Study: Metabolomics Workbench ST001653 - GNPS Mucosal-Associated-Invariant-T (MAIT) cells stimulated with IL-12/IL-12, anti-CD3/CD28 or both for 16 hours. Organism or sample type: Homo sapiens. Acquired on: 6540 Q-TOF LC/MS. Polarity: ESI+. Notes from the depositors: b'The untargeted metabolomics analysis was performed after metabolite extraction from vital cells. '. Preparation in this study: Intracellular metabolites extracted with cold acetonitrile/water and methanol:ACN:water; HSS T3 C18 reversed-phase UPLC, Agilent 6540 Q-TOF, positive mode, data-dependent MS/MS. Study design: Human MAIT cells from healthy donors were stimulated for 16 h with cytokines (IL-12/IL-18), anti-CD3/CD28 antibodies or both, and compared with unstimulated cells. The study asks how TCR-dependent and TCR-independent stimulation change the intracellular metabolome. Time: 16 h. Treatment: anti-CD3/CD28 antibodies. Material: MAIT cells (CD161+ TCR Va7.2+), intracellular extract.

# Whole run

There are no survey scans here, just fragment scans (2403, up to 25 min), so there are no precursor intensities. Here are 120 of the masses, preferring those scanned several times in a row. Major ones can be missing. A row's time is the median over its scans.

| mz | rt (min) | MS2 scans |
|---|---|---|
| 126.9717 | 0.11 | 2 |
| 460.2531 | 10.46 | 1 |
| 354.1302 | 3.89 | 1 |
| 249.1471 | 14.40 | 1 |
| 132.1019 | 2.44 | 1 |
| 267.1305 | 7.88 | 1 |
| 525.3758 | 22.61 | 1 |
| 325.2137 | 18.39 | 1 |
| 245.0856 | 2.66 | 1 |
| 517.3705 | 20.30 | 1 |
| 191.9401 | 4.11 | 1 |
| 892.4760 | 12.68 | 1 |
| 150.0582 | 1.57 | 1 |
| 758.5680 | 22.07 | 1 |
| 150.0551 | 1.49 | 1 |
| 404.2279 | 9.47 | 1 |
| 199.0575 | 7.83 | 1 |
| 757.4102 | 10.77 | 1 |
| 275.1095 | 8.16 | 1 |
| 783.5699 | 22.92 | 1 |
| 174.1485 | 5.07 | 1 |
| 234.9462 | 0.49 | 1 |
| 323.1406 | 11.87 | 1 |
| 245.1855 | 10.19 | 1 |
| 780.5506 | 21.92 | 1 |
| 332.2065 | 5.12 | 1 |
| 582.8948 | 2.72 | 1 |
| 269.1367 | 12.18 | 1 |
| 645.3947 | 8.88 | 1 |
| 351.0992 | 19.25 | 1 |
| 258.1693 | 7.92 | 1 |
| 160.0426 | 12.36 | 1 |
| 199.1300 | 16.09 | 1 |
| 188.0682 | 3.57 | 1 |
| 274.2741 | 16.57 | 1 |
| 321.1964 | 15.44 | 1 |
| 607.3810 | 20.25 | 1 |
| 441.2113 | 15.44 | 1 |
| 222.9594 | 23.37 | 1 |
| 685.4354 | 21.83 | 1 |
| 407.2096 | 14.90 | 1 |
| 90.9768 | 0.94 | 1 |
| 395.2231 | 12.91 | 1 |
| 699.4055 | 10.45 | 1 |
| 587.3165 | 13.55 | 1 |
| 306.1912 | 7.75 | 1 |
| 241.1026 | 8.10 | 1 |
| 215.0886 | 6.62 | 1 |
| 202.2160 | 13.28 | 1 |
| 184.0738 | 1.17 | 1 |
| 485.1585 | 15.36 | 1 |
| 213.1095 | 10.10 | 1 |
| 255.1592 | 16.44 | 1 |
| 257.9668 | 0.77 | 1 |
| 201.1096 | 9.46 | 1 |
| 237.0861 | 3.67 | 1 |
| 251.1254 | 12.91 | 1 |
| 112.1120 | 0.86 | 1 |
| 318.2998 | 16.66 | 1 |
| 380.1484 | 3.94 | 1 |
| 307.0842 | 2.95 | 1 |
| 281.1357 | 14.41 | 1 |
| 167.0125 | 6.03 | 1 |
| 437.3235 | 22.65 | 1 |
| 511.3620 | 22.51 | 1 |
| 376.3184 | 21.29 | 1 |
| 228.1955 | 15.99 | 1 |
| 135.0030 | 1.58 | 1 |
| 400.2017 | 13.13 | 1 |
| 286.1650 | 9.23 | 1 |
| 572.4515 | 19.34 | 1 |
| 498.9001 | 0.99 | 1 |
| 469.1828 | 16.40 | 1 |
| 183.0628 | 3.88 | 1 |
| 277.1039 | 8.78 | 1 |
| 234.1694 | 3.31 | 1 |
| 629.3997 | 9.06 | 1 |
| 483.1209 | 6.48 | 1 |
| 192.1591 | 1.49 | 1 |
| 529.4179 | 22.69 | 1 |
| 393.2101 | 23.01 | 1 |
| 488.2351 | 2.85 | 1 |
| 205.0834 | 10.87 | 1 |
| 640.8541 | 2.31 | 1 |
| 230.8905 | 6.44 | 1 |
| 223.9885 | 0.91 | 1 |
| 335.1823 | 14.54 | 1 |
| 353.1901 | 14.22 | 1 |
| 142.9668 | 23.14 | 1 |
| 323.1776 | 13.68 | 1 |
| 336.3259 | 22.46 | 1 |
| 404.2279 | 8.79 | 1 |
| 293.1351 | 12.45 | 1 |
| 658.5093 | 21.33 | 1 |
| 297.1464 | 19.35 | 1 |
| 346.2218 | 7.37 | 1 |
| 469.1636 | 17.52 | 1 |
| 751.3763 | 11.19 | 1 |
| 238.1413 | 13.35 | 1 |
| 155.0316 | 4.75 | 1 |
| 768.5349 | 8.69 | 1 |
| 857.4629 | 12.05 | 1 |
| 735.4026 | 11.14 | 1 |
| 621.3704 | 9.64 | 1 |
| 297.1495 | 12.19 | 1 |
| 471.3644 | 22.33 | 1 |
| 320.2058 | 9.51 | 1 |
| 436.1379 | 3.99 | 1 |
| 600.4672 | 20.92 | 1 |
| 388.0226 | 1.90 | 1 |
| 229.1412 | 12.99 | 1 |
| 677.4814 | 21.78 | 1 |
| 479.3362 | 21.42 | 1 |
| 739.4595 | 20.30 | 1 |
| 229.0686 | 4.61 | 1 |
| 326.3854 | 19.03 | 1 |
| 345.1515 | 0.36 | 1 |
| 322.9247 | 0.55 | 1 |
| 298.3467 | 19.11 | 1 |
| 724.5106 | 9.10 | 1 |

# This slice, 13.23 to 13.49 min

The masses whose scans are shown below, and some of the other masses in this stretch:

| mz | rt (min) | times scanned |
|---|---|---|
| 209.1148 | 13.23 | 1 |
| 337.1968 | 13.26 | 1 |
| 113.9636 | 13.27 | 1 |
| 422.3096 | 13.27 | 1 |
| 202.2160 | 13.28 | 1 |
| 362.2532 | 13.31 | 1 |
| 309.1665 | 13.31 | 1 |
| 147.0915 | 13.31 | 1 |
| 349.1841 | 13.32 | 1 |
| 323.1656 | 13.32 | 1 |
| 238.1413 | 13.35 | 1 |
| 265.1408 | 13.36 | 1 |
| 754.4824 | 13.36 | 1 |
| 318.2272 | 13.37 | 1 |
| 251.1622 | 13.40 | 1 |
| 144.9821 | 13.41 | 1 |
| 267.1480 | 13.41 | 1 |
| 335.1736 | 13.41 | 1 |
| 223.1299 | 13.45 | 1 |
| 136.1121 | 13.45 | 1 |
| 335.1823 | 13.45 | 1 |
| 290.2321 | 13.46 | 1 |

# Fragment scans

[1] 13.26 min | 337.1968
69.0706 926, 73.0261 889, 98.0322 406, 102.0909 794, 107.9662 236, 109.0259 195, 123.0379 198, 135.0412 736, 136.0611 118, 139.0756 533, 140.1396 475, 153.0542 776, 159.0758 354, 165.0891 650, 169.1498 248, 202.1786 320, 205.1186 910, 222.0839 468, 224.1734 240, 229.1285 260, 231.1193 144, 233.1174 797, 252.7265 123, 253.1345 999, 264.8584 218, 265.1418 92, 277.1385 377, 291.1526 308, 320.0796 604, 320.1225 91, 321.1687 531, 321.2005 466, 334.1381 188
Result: By mass alone: 159.0758 C6H11N2O3+, 69.0706 C5H9+.

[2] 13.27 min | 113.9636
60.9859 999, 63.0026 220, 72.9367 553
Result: Reads as inorganic or metal-containing ion. A better scan would help confirm this. Estimated probability 0.78.

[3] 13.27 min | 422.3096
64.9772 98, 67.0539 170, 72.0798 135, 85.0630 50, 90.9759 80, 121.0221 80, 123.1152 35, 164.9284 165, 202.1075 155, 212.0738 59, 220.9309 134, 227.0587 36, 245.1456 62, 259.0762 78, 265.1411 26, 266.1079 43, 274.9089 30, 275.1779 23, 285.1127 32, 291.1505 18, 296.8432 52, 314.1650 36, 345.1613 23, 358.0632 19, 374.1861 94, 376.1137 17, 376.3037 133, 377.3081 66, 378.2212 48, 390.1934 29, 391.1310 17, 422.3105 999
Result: Mass differences fit CH2O2 to 376.3037. By mass alone: 67.0539 C5H7+.

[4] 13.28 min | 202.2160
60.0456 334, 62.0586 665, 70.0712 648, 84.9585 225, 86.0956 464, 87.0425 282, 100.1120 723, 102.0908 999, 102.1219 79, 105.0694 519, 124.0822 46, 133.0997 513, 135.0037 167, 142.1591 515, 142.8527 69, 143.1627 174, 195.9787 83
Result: Fragment formulas: 142.1591 C9H20N+, 102.0908 C5H12NO+, 100.1120 C6H14N+. Likely formula C12H27NO ([M+H]+, ion C12H28NO+).

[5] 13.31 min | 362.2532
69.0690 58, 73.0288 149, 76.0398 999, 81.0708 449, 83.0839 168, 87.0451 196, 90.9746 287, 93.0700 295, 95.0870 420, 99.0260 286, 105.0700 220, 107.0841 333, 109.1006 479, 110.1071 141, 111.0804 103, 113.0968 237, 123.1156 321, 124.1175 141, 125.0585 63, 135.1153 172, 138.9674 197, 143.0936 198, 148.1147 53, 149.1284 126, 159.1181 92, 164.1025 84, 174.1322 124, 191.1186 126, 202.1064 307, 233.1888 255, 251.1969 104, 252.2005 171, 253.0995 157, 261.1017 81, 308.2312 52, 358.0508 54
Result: Ion formula probably C18H36NO6+. Estimated probability 0.58.

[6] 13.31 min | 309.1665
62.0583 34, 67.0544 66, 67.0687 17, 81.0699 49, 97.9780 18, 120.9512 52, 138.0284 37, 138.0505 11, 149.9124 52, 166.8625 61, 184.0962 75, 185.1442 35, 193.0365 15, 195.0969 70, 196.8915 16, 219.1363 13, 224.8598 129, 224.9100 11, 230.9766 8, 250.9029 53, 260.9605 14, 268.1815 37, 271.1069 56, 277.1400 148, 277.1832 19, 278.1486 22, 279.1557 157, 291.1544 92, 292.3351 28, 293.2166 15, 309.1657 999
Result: Mass differences fit CH2O to 279.1557, CH4O to 277.1400. By mass alone: 81.0699 C6H9+, 67.0544 C5H7+.

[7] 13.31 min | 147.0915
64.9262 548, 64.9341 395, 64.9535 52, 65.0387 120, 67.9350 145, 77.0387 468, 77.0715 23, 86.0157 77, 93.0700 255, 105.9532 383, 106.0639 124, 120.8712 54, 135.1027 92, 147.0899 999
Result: By mass alone: 93.0700 C7H9+, 77.0387 C6H5+, 65.0387 C5H5+.

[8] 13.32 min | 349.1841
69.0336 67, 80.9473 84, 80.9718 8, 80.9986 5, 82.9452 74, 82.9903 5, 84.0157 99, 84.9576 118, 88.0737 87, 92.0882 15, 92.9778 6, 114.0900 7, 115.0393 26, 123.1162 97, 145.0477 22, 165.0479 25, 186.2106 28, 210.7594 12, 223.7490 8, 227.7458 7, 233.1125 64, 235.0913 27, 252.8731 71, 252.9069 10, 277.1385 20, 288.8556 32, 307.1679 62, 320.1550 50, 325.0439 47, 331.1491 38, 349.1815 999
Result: By mass alone: 123.1162 C9H15+, 115.0393 C5H7O3+.

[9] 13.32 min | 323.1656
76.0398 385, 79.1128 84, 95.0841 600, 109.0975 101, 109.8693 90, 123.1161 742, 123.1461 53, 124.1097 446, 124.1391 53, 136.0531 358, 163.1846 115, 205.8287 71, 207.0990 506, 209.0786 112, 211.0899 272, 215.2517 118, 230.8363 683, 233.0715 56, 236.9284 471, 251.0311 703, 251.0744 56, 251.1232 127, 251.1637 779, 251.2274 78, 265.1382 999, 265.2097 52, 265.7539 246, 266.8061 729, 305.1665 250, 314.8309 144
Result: By mass alone: 123.1161 C9H15+, 76.0398 C2H6NO2+.

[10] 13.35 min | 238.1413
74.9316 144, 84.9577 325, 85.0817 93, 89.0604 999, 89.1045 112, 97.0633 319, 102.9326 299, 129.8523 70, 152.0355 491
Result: Ion formula probably C11H21NNaO3+. Much of the strong signal is not assigned to this ion.

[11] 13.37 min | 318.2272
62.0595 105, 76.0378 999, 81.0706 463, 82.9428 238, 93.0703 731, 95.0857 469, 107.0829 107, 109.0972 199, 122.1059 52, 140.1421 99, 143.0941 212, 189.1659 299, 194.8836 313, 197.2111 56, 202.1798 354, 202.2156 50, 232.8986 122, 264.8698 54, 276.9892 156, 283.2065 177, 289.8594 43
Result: Ion formula probably C16H32NO5+. Much of the strong signal is not assigned to this ion.

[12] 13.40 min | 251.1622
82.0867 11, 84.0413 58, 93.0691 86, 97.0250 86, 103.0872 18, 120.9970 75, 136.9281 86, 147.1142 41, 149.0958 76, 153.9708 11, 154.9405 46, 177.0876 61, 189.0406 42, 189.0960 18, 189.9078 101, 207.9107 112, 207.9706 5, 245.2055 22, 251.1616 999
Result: Ion formula probably C13H24NaO3+. A better scan would help confirm this.

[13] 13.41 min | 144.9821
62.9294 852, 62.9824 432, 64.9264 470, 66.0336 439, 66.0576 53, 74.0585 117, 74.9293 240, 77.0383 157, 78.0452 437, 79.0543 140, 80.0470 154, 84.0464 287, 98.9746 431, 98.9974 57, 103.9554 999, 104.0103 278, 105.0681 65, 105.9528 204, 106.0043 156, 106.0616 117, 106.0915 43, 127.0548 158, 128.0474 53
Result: Reads as inorganic or metal-containing ion. A better scan would help confirm this. Estimated probability 0.78.

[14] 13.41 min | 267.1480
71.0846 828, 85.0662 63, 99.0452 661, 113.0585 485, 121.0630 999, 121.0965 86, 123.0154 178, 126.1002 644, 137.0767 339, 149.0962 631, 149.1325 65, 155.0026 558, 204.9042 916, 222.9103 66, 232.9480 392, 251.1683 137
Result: By mass alone: 149.1325 C11H17+, 121.0965 C4H13N2O2+.

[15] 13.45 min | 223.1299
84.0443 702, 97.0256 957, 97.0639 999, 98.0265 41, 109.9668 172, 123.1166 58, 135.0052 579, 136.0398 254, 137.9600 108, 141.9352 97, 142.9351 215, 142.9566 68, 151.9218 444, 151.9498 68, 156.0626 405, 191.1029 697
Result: Mass differences fit CH4O to 191.1029. By mass alone: 123.1166 C9H15+.

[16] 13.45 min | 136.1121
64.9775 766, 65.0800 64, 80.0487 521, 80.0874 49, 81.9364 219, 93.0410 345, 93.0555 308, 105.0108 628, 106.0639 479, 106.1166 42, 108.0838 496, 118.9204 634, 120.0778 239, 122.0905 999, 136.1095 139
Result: Mass differences fit C4H8 to 80.0487. Ion formula probably C9H14N+. Much of the strong signal is not assigned to this ion.

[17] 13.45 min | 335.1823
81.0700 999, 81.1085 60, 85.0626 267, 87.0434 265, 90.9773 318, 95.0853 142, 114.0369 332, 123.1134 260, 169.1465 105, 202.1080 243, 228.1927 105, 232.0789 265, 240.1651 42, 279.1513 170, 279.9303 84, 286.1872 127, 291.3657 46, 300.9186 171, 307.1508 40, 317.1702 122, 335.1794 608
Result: By mass alone: 95.0853 C7H11+, 87.0434 C4H7O2+, 81.0700 C6H9+.

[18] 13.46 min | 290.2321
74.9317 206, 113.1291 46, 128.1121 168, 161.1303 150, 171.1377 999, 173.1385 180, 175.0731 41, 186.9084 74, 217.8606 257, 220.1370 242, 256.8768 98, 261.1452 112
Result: Ion formula probably C15H32NO4+. Much of the strong signal is not assigned to this ion.

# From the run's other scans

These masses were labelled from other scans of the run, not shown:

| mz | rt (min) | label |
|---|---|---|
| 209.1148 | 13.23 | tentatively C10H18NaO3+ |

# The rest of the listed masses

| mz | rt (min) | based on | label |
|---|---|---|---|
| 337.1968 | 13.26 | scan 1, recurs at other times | no label (perhaps background, or a peak's tail) |
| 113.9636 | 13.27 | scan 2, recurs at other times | probably an inorganic or metal-containing ion (perhaps background, or a peak's tail) |
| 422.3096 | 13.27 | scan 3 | no label |
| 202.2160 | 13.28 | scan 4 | probably C12H27NO [M+H]+ |
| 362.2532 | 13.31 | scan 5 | tentatively C18H36NO6+ |
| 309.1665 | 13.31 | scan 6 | no label |
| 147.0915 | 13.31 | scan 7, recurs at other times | no label (perhaps background, or a peak's tail) |
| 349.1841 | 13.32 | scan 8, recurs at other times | no label (perhaps background, or a peak's tail) |
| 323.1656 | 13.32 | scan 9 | no label |
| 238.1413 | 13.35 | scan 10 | tentatively C11H21NNaO3+ (the spectrum may be mixed) |
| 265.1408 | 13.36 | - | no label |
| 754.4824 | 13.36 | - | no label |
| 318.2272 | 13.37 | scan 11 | tentatively C16H32NO5+ (the spectrum may be mixed) |
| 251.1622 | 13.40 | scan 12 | tentatively C13H24NaO3+ |
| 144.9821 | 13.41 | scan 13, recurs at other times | probably an inorganic or metal-containing ion (perhaps background, or a peak's tail) |
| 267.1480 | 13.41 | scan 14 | no label |
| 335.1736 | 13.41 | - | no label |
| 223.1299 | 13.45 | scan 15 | no label |
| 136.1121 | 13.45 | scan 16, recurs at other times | tentatively C9H14N+ (the spectrum may be mixed) (perhaps background, or a peak's tail) |
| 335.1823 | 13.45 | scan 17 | no label |
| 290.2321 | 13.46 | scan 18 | tentatively C15H32NO4+ (the spectrum may be mixed) |